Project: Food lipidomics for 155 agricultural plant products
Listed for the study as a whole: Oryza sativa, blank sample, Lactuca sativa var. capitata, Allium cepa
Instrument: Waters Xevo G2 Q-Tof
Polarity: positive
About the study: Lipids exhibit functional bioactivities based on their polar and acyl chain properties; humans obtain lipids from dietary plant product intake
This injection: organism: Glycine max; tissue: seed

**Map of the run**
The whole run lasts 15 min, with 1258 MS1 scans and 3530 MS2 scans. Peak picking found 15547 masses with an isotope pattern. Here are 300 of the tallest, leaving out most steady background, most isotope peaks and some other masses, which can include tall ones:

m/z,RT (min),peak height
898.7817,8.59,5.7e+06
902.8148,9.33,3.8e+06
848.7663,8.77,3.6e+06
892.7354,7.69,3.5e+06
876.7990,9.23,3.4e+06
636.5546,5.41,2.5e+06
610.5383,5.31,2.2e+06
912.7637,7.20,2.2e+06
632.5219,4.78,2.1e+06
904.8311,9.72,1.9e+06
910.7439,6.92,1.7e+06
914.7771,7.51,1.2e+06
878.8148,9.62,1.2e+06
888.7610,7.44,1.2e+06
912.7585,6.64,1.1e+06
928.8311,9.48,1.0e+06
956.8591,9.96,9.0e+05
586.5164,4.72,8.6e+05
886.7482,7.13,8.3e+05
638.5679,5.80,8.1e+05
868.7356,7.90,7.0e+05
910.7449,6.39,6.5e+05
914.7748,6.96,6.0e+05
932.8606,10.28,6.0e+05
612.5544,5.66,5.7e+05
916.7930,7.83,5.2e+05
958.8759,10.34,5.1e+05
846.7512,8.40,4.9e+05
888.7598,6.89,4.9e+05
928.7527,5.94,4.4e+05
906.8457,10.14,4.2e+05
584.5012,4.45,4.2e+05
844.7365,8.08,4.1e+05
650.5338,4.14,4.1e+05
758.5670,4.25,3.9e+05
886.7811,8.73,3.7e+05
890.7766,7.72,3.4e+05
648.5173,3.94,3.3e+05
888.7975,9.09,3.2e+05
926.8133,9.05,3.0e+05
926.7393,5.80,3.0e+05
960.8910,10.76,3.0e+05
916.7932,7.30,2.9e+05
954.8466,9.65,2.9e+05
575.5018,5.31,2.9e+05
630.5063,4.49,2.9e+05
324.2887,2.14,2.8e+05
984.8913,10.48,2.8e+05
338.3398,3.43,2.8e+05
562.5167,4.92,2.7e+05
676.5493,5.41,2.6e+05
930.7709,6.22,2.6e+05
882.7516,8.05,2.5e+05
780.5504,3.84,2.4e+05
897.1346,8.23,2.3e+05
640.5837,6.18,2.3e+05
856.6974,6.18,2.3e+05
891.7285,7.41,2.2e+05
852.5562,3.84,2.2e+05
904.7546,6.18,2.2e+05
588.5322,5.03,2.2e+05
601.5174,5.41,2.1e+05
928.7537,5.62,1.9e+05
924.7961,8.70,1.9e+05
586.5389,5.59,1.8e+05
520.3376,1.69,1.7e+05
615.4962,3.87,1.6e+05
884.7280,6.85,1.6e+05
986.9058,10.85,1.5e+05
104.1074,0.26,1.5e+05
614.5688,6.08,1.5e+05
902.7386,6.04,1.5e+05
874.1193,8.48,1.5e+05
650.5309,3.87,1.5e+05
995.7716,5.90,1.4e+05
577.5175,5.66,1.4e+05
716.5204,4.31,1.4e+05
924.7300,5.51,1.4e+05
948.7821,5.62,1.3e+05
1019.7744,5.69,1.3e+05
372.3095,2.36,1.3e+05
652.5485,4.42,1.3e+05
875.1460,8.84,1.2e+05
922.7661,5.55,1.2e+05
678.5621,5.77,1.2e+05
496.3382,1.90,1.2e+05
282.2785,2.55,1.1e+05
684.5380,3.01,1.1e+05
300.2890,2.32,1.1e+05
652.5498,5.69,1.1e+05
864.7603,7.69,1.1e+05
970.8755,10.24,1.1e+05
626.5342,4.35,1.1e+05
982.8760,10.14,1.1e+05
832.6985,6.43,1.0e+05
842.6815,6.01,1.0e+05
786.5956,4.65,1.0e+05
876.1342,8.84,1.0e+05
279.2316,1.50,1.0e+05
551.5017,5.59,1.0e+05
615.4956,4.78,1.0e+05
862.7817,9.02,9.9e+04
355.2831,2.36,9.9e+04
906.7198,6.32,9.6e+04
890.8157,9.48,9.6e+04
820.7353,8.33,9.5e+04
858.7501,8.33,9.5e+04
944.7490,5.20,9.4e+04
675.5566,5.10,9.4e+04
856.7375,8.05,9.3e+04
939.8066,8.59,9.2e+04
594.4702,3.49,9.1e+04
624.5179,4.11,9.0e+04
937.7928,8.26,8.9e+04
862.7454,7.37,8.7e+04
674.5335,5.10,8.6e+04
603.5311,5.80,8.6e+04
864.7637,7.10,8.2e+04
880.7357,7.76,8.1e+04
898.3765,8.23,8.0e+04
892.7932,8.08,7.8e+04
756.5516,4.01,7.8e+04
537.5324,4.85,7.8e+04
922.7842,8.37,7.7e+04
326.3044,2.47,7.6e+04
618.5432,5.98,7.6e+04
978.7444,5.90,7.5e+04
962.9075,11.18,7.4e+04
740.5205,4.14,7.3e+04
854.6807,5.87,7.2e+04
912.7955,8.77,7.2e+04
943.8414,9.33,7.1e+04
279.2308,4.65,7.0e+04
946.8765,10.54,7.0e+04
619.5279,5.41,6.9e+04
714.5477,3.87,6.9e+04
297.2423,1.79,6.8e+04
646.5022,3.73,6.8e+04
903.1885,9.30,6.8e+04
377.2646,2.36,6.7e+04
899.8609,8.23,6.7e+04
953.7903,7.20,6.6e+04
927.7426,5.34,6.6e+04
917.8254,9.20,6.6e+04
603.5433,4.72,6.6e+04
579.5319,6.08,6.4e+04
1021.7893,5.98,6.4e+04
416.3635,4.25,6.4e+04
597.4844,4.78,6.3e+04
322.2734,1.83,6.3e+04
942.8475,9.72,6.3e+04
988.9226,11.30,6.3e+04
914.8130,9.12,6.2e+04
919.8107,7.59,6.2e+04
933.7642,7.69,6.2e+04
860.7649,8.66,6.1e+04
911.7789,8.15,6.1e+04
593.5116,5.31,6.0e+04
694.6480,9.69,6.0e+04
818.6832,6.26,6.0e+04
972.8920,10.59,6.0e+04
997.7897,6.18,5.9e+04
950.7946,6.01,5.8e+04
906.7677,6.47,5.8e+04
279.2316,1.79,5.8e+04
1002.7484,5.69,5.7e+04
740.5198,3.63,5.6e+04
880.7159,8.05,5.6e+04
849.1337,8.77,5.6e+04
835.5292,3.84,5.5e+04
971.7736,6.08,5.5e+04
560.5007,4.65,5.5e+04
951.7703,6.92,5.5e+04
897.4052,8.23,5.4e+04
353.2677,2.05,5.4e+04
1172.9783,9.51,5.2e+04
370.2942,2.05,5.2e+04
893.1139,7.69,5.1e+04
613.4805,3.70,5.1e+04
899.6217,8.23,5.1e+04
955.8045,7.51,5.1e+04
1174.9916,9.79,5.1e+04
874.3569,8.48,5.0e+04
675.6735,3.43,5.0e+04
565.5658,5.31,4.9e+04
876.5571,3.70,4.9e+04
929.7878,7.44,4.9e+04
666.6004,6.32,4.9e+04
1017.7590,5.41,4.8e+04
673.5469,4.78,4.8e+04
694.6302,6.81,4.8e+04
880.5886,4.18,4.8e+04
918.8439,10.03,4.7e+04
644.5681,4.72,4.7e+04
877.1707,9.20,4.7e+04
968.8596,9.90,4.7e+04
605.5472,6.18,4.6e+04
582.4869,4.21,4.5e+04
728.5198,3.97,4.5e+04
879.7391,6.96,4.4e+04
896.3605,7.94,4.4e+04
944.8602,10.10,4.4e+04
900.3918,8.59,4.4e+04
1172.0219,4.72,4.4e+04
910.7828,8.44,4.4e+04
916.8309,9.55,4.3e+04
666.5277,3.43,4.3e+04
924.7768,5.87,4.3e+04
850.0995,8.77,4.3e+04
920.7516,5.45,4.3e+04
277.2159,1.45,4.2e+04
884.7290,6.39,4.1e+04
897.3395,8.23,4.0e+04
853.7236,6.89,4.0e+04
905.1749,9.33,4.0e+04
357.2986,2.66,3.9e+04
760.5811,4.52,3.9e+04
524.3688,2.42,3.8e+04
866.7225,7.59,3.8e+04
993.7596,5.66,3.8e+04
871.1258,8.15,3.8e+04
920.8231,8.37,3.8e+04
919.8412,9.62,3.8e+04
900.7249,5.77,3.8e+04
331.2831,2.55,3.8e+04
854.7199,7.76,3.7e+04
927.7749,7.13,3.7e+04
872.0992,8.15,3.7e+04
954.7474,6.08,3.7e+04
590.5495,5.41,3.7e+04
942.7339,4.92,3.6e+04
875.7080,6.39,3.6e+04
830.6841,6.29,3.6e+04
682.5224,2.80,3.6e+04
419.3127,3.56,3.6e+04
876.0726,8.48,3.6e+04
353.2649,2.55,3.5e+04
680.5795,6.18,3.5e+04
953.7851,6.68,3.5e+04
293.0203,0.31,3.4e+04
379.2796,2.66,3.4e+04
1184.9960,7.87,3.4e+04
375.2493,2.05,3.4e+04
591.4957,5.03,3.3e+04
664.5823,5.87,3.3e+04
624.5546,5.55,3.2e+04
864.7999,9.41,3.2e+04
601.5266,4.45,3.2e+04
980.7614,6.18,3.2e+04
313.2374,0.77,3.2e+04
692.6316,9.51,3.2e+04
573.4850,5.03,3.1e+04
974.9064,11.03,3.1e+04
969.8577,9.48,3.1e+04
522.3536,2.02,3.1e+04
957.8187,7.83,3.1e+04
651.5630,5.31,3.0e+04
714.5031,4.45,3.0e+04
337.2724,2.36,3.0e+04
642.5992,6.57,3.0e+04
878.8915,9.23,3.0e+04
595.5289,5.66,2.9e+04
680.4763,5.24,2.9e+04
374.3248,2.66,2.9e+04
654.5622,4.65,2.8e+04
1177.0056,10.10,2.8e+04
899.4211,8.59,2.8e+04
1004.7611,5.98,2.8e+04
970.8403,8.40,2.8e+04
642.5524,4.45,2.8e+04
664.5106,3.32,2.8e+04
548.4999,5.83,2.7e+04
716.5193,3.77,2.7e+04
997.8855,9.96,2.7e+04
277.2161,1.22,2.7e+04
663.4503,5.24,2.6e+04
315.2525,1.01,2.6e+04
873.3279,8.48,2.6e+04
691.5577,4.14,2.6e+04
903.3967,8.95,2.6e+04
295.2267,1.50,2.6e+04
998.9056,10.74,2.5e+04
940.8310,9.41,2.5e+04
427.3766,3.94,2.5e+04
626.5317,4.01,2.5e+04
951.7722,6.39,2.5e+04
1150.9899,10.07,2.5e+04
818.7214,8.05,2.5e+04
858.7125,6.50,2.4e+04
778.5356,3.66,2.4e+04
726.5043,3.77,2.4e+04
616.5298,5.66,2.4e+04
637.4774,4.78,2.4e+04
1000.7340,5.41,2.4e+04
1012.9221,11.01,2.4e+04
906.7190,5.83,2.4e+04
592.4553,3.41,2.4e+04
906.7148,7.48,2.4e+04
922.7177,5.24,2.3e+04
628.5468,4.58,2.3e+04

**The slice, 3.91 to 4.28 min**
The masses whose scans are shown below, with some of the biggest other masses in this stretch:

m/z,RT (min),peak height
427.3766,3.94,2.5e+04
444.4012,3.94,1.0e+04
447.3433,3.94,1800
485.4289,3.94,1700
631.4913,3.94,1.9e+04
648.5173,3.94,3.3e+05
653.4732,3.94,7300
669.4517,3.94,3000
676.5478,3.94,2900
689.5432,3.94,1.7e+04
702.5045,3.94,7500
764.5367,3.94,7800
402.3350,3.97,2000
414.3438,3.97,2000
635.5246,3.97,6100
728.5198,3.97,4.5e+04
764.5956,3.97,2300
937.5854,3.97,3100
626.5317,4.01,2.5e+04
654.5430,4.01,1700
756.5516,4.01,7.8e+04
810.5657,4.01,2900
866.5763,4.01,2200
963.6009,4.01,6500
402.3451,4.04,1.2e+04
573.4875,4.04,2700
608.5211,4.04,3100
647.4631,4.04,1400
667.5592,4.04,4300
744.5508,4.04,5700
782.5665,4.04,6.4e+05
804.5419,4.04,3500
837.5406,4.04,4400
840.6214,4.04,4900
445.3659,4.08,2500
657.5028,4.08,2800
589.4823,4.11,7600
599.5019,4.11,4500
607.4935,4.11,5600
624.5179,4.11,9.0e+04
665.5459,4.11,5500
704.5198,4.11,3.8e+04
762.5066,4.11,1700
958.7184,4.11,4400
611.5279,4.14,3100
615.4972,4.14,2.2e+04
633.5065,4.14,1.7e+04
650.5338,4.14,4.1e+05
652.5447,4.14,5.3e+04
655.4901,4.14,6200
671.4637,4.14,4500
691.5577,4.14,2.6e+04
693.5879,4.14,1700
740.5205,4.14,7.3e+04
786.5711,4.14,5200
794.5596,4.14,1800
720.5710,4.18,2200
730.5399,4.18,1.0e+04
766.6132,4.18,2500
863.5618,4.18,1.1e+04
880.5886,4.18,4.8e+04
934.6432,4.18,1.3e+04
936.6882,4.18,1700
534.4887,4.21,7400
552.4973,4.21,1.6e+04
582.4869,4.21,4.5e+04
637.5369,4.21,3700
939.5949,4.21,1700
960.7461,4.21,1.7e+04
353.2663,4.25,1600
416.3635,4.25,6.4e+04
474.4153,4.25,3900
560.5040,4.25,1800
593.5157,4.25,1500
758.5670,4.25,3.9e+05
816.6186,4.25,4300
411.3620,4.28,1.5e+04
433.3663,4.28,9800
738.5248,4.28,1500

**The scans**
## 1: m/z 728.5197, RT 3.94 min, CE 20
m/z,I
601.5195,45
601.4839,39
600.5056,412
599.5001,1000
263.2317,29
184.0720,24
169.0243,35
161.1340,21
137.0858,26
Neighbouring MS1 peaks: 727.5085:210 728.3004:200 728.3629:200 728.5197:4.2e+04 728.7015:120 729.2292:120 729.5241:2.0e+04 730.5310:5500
[M+NH4]+ of C40H71O8P; a weak lead is CCCCCC=CCC=CCCCCCCCC(=O)OCC(COP(=O)(O)OC)OC(=O)CCCCCCCC=CCC=CCCCCC or something close to it.
Fragment ions:
  599.5001 C39H67O4+
  601.5195 C39H69O4+ (loss of CH6NO4P)

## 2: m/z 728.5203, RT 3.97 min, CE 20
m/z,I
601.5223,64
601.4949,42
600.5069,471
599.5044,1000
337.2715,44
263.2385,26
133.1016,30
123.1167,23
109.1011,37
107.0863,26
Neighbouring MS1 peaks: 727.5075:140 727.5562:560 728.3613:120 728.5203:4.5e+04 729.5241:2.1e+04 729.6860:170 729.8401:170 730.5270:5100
[M+NH4]+ of C40H71O8P; a weak lead is CCCCCC=CCC=CCCCCCCCC(=O)OCC(COP(=O)(O)OC)OC(=O)CCCCCCCC=CCC=CCCCCC or something close to it.
Fragment ions:
  599.5044 C39H67O4+
  601.4949 C35H70O5P+ (loss of C5H5NO3)
  601.5223 C39H69O4+ (loss of CH6NO4P)

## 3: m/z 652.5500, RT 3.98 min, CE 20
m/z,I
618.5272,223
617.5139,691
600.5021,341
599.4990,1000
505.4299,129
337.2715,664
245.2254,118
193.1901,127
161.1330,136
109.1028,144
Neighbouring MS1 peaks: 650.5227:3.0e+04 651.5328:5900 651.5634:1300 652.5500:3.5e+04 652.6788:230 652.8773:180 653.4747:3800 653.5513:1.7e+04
Tentative composition C39H74NO6+. A better scan would help confirm this.

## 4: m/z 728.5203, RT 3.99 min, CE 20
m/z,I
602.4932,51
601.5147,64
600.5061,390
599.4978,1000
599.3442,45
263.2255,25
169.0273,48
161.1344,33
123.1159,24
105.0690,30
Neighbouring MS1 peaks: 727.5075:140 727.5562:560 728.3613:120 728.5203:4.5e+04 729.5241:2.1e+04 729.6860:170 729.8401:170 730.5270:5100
[M+NH4]+ of C40H71O8P; a weak lead is CCCCCC=CCC=CCCCCCCCC(=O)OCC(COP(=O)(O)OC)OC(=O)CCCCCCCC=CCC=CCCCCC or something close to it.
Fragment ions:
  602.4932 C34H69NO5P+ (loss of C6H6O3)

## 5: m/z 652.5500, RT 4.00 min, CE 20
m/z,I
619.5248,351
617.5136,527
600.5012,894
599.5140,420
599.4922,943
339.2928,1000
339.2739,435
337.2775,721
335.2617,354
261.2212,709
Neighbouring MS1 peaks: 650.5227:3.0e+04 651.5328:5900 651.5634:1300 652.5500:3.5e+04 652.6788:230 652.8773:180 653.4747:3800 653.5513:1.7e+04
Tentative composition C39H74NO6+.
Fragment ions:
  261.2212 C18H29O+
  335.2617 C24H33N+•
  337.2775 C24H35N+•
  339.2928 C24H37N+•
  600.5012 C38H66NO4+
  617.5136 C39H69O5+ (loss of H2O + NH3)

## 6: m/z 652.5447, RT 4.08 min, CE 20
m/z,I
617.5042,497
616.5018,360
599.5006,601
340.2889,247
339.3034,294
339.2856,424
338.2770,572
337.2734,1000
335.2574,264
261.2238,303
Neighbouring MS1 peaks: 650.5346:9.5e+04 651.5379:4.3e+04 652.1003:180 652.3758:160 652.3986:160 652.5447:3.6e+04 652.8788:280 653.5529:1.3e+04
Tentative composition C39H74NO6+. A better scan would help confirm this.

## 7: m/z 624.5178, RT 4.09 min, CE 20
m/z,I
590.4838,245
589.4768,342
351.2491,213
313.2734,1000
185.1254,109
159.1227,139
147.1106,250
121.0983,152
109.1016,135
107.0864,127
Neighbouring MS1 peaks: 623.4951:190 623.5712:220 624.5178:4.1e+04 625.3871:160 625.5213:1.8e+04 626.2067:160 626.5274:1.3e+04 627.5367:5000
Tentative composition C37H70NO6+. A better scan would help confirm this.

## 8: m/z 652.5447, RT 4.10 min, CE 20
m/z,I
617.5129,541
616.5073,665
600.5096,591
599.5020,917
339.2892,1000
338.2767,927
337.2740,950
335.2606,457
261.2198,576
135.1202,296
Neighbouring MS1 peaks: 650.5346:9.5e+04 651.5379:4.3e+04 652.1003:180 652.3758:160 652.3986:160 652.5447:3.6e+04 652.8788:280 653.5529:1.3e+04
Tentative composition C39H74NO6+. A better scan would help confirm this.
Fragment ions:
  261.2198 C18H29O+
  335.2606 C24H33N+•
  337.2740 C21H37O3+
  339.2892 C21H39O3+
  599.5020 C39H67O4+ (loss of 2 H2O + NH3)
  600.5096 C39H68O4+•
  616.5073 C39H68O5+•
  617.5129 C39H69O5+ (loss of H2O + NH3)

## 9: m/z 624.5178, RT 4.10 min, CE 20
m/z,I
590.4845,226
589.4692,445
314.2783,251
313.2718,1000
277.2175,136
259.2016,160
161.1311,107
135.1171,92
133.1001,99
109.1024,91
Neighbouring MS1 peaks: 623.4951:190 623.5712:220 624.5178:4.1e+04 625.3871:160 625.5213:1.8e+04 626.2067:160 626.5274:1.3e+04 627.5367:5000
Tentative composition C37H70NO6+.

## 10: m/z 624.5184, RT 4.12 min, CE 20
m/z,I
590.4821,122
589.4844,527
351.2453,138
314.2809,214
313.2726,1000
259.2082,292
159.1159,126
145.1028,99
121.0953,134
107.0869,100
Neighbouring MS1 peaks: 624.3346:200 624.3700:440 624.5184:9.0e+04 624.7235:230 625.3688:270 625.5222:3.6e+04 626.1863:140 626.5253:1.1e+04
Tentative composition C37H70NO6+.
Fragment ions:
  159.1159 C12H15+
  313.2726 C19H37O3+
  589.4844 C37H65O5+ (loss of H2O + NH3)

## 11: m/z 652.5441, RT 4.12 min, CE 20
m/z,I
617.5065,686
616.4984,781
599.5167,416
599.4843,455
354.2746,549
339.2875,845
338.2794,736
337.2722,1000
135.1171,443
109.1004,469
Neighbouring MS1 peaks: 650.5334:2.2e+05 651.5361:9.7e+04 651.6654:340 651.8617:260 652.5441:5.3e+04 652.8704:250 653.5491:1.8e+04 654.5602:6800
Tentative composition C39H72NO6+. The selected precursor is its M+2 isotope peak.

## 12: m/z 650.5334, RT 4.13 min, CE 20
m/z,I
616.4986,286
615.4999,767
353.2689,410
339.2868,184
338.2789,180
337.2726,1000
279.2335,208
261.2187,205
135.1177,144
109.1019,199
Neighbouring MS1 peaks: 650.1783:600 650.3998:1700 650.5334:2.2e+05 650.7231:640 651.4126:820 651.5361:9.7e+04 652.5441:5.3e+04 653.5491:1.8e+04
Tentative composition C39H72NO6+.
Fragment ions:
  109.1019 C8H13+
  279.2335 C18H31O2+
  337.2726 C21H37O3+
  353.2689 C21H37O4+
  615.4999 C39H67O5+ (loss of H2O + NH3)

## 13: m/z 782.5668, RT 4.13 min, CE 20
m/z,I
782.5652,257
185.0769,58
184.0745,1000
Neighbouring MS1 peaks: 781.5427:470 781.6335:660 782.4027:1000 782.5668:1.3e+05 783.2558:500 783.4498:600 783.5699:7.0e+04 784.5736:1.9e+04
Likely formula C44H80NO8P ([M+H]+, ion C44H81NO8P+). Likely class: Glycerophospholipids.
Fragment ions:
  184.0745 C5H15NO4P+
  782.5652 C44H81NO8P+ precursor

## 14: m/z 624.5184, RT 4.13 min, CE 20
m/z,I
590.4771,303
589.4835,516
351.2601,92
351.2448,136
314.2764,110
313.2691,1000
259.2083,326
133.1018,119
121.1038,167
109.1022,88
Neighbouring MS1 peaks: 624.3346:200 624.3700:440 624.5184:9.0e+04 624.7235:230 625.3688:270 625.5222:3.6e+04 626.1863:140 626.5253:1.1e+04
Composition C37H70NO6+; not identified further. A better scan would help confirm this. Much of the strong signal is not assigned to this ion.

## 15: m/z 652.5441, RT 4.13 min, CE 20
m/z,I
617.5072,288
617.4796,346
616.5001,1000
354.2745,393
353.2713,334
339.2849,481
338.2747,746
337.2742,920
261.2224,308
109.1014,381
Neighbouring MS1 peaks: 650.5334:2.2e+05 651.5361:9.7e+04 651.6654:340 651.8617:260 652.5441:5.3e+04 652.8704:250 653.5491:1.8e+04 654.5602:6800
Tentative composition C39H74NO6+. A better scan would help confirm this.

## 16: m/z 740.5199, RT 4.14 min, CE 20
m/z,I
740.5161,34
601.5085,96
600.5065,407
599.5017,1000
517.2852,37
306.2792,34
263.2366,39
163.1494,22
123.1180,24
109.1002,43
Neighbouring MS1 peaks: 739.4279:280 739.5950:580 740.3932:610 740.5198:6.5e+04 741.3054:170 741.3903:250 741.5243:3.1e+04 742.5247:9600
Level 3: PE 36:4 | C41H74NO8P | [M+H]+.
Fragment ions:
  109.1002 C8H13+
  599.5017 C39H67O4+ (loss of C2H8NO4P)
  740.5161 C41H75NO8P+ precursor

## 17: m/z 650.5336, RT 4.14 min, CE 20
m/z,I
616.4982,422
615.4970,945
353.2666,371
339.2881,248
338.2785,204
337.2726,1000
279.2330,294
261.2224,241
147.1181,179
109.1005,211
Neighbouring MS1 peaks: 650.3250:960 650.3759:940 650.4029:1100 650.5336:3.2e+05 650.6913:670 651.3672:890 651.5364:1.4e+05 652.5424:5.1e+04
Tentative composition C39H72NO6+.
Fragment ions:
  109.1005 C8H13+
  261.2224 C18H29O+
  279.2330 C18H31O2+
  337.2726 C21H37O3+
  339.2881 C21H39O3+
  353.2666 C21H37O4+
  615.4970 C39H67O5+ (loss of H2O + NH3)

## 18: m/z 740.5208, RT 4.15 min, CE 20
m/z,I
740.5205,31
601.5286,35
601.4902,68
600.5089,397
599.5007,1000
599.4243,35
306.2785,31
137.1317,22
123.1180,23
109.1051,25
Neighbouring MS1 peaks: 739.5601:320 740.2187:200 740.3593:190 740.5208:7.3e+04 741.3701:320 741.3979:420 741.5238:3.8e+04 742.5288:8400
[M+H]+ of PE 36:4, C41H74NO8P (rule-based lipid annotation). Sum composition; the individual chains are not resolved.
Fragment ions:
  599.5007 C39H67O4+ (loss of C2H8NO4P)
  600.5089 C35H71NO4P+ (loss of C6H4O4)
  740.5205 C41H75NO8P+ precursor

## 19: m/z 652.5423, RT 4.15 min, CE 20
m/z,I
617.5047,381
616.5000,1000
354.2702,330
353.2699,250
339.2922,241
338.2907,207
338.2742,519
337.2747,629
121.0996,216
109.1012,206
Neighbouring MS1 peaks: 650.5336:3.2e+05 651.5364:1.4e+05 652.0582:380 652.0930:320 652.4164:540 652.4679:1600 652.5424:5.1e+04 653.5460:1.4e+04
Tentative composition C39H72NO6+. The selected precursor is its M+2 isotope peak.

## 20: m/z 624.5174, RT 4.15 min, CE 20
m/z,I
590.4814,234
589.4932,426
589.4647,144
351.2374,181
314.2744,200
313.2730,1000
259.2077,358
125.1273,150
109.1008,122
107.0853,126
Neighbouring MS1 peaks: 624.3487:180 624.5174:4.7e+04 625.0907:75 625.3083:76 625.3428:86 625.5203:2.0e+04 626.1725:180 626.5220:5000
Composition C37H70NO6+; not identified further. A better scan would help confirm this.

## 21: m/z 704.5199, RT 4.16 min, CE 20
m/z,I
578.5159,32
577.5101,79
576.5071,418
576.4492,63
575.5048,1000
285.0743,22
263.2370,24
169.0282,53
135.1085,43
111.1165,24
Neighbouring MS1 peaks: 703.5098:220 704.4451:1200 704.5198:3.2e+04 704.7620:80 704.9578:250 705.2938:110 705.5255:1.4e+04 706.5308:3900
Likely formula C38H71O8P ([M+NH4]+, ion C38H75NO8P+). Likely class: Glycerophospholipids.
Fragment ions:
  575.5048 C37H67O4+

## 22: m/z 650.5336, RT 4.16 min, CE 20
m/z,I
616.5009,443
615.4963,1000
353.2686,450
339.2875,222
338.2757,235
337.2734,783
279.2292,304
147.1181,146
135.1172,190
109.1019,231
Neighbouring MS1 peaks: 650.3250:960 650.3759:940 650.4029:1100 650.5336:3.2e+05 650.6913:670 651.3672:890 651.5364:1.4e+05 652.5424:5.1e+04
Tentative composition C39H72NO6+.
Fragment ions:
  109.1019 C8H13+
  337.2734 C21H37O3+
  339.2875 C21H39O3+
  353.2686 C21H37O4+
  615.4963 C39H67O5+ (loss of H2O + NH3)

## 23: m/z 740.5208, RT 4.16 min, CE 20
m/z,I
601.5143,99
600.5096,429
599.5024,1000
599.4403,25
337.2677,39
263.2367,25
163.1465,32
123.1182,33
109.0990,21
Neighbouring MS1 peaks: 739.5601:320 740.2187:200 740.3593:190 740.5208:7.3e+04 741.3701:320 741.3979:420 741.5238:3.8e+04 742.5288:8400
PE 36:4, C41H74NO8P, [M+H]+; phosphatidylethanolamine by its class-specific fragments. Sum composition; the individual chains are not resolved.
Fragment ions:
  599.5024 C39H67O4+ (loss of C2H8NO4P)
  600.5096 C35H71NO4P+ (loss of C6H4O4)

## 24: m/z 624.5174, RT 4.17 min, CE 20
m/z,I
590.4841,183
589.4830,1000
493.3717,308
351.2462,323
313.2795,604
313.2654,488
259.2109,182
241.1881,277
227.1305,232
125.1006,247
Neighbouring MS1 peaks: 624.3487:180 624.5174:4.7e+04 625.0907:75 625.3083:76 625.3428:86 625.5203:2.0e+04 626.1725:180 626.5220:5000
Composition C37H70NO6+; not identified further. A better scan would help confirm this.

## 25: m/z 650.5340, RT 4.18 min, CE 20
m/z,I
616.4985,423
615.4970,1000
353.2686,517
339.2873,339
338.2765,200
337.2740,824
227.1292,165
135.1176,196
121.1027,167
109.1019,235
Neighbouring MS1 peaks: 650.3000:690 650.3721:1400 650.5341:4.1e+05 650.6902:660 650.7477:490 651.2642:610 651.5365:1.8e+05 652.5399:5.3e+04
Tentative composition C39H72NO6+.
Fragment ions:
  109.1019 C8H13+
  227.1292 C12H19O4+
  337.2740 C21H37O3+
  339.2873 C21H39O3+
  353.2686 C21H37O4+
  615.4970 C39H67O5+ (loss of H2O + NH3)

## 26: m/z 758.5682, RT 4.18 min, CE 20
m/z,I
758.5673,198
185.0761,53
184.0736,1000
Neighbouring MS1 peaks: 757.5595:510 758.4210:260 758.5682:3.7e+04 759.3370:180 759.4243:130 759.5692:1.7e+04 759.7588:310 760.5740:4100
A weak lead: PC 34:2, C42H80NO8P, [M+H]+.
Fragment ions:
  184.0736 C5H15NO4P+
  758.5673 C42H81NO8P+ precursor

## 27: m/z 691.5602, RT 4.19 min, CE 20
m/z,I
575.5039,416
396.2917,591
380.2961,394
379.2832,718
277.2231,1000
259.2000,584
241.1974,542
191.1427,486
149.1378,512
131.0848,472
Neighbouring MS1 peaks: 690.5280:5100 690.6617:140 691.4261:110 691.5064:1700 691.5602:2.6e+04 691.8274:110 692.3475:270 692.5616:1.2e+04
Composition C41H75N2O6+; not identified further. This ion alone may not settle the call.
Fragment ions:
  131.0848 C10H11+
  191.1427 C13H19O+
  379.2832 C23H39O4+
  380.2961 C26H38NO+
  575.5039 C37H67O4+ (loss of C4H8N2O2)

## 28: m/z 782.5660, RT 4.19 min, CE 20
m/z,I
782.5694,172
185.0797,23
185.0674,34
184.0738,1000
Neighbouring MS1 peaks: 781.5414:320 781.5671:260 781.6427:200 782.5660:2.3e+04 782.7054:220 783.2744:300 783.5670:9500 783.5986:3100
Likely formula C44H80NO8P ([M+H]+, ion C44H81NO8P+). Likely class: Glycerophospholipids.
Fragment ions:
  184.0738 C5H15NO4P+
  782.5694 C44H81NO8P+ precursor

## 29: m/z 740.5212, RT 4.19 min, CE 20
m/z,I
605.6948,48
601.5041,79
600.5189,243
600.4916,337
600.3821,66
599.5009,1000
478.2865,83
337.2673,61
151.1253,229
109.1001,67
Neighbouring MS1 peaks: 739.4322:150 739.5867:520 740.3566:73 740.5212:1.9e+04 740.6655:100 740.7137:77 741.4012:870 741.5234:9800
PE 36:4, C41H74NO8P, [M+H]+; phosphatidylethanolamine by its class-specific fragments. Only the total of carbons and double bonds is known.
Fragment ions:
  599.5009 C39H67O4+ (loss of C2H8NO4P)

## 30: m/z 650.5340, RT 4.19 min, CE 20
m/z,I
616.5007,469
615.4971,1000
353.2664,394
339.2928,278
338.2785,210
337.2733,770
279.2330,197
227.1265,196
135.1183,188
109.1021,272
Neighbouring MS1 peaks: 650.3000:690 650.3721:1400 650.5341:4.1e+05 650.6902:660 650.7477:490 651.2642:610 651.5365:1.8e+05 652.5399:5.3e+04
Composition C39H72NO6+; not identified further. Likely class: Glycerolipids.
Fragment ions:
  109.1021 C8H13+
  227.1265 C12H19O4+
  279.2330 C18H31O2+
  337.2733 C21H37O3+
  339.2928 C24H37N+•
  615.4971 C39H67O5+ (loss of H2O + NH3)

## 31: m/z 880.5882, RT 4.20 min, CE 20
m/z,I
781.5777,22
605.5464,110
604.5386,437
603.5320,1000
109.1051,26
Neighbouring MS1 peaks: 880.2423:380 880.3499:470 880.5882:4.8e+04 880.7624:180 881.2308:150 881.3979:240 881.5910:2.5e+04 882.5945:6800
Lipid: PI 36:2 (C45H83O13P, [M+NH4]+).
Fragment ions:
  603.5320 C39H71O4+

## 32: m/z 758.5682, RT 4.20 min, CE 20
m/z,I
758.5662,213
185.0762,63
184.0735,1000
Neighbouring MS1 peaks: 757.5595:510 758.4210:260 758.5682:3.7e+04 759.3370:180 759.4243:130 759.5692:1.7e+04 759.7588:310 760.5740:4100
A weak lead: PC 34:2, C42H80NO8P, [M+H]+.
Fragment ions:
  184.0735 C5H15NO4P+
  758.5662 C42H81NO8P+ precursor

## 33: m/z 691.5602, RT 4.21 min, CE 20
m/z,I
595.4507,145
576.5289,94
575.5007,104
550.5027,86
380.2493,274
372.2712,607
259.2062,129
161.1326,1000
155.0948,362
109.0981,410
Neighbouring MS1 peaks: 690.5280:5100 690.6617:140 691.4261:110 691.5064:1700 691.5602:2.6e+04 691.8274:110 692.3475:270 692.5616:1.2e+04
Tentative composition C41H75N2O6+. This ion alone may not settle the call.
Fragment ions:
  161.1326 C12H17+
  259.2062 C18H27O+
  380.2493 C29H32+•

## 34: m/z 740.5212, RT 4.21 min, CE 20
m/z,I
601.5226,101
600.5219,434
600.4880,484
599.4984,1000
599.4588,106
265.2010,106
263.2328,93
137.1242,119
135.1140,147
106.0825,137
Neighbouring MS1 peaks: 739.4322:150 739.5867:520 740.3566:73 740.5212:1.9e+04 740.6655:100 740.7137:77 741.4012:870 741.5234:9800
phosphatidylethanolamine; PE 36:4; C41H74NO8P; [M+H]+.
Fragment ions:
  265.2010 C13H29O5+
  599.4588 C38H64O3P+

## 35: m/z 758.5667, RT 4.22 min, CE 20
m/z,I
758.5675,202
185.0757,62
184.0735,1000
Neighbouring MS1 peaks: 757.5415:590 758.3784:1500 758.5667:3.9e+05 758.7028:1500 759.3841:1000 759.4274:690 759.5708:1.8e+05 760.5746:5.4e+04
Likely formula C42H80NO8P ([M+H]+, ion C42H81NO8P+). Likely class: Glycerophospholipids.
Fragment ions:
  184.0735 C5H15NO4P+
  758.5675 C42H81NO8P+ precursor

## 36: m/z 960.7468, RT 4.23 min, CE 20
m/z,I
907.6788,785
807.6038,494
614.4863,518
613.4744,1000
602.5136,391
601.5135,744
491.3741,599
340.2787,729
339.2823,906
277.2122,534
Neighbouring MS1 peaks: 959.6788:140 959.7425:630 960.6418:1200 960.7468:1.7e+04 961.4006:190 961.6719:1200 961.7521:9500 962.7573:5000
No formula scored well. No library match.

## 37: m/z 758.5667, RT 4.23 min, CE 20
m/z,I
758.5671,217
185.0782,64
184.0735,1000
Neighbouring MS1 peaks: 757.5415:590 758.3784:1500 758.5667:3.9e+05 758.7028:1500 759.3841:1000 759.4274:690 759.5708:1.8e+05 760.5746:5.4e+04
Likely formula C42H80NO8P ([M+H]+, ion C42H81NO8P+). Likely class: Glycerophospholipids.
Fragment ions:
  184.0735 C5H15NO4P+
  758.5671 C42H81NO8P+ precursor

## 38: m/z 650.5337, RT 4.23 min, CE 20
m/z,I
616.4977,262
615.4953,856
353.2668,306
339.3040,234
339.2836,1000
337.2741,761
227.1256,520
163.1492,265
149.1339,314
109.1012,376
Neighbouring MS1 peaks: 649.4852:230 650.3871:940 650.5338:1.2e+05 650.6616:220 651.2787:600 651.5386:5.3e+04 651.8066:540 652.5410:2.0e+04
Tentative composition C39H72NO6+. A better scan would help confirm this.

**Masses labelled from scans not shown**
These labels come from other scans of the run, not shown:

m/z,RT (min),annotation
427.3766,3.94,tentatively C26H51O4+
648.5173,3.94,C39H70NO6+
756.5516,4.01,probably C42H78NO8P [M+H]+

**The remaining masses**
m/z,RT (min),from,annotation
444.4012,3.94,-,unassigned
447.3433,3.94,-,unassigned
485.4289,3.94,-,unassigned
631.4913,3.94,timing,probably [M+H]+ of the molecule that gives 648.5173 (C39H66O6)
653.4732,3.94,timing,probably [M+Na]+ of the molecule that gives 648.5173 (C39H66O6)
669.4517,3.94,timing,probably [M+K]+ of the molecule that gives 648.5173 (C39H66O6)
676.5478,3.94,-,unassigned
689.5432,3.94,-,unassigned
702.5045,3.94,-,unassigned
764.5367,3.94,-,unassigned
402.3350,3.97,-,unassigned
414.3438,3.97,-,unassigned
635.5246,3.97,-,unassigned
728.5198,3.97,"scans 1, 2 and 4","tentatively CCCCCC=CCC=CCCCCCCCC(=O)OCC(COP(=O)(O)OC)OC(=O)CCCCCCCC=CCC=CCCCCC or an isomer, C40H71O8P [M+NH4]+"
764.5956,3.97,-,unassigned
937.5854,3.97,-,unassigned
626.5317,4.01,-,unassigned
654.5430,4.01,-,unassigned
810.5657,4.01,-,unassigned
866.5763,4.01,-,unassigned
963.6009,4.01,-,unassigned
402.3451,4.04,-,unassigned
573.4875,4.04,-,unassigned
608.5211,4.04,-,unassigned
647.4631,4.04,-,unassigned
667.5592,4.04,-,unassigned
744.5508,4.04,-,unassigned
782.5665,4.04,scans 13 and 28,probably C44H80NO8P [M+H]+
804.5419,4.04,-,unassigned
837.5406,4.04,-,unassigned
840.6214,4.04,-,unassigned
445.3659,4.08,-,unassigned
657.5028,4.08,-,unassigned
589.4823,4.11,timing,probably [M+H-H2O]+ of the molecule that gives 624.5179 (tentatively C37H66O6)
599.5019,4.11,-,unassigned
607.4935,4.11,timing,probably [M+H]+ of the molecule that gives 624.5179 (tentatively C37H66O6)
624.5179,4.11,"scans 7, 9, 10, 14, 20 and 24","tentatively C37H70NO6+, which with 607.4935 and 589.4823 fits [M+NH4]+ of C37H66O6"
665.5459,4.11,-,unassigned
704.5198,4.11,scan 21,probably C38H71O8P [M+NH4]+
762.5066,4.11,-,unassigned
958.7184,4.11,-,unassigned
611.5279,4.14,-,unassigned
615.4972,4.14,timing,probably [M+H-H2O]+ of the molecule that gives 650.5338 (tentatively C39H68O6)
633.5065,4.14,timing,probably [M+H]+ of the molecule that gives 650.5338 (tentatively C39H68O6)
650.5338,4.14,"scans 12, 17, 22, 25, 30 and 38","tentatively C39H72NO6+, which with 633.5065, 655.4901, 671.4637 and 615.4972 fits [M+NH4]+ of C39H68O6"
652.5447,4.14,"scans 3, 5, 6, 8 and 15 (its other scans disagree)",tentatively C39H74NO6+
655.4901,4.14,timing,probably [M+Na]+ of the molecule that gives 650.5338 (tentatively C39H68O6)
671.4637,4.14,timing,probably [M+K]+ of the molecule that gives 650.5338 (tentatively C39H68O6)
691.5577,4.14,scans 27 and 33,probably C41H75N2O6+
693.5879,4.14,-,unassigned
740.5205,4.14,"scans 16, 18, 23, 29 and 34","PE 36:4, C41H74NO8P [M+H]+"
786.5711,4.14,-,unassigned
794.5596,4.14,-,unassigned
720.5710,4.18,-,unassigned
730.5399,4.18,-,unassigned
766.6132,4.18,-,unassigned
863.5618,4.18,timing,probably [M+H]+ of the molecule that gives 880.5886 (PI 36:2)
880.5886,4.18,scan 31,"PI 36:2, C45H83O13P [M+NH4]+"
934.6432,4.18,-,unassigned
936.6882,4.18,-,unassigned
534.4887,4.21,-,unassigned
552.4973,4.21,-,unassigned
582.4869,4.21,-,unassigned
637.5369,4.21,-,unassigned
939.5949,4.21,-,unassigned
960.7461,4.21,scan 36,unassigned
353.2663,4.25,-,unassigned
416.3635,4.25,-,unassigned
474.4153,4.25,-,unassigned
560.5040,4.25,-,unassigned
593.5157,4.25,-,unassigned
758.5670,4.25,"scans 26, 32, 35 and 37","tentatively PC 34:2, C42H80NO8P [M+H]+"
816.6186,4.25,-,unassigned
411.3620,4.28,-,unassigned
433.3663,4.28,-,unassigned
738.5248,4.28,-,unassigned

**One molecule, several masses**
- At 3.94 min, 4 masses probably come from one molecule, C39H66O6: 648.5173 [M+NH4]+, 631.4913 [M+H]+, 653.4732 [M+Na]+ and 669.4517 [M+K]+.
- At 4.11 min, 3 masses probably come from one molecule, C37H66O6: 624.5179 [M+NH4]+, 607.4935 [M+H]+ and 589.4823 [M+H-H2O]+.
- At 4.14 min, 5 masses probably come from one molecule, C39H68O6: 650.5338 [M+NH4]+, 633.5065 [M+H]+, 655.4901 [M+Na]+, 671.4637 [M+K]+ and 615.4972 [M+H-H2O]+.
- At 4.18 min, 2 masses probably come from one molecule, PI 36:2 (C45H83O13P): 880.5886 [M+NH4]+ and 863.5618 [M+H]+.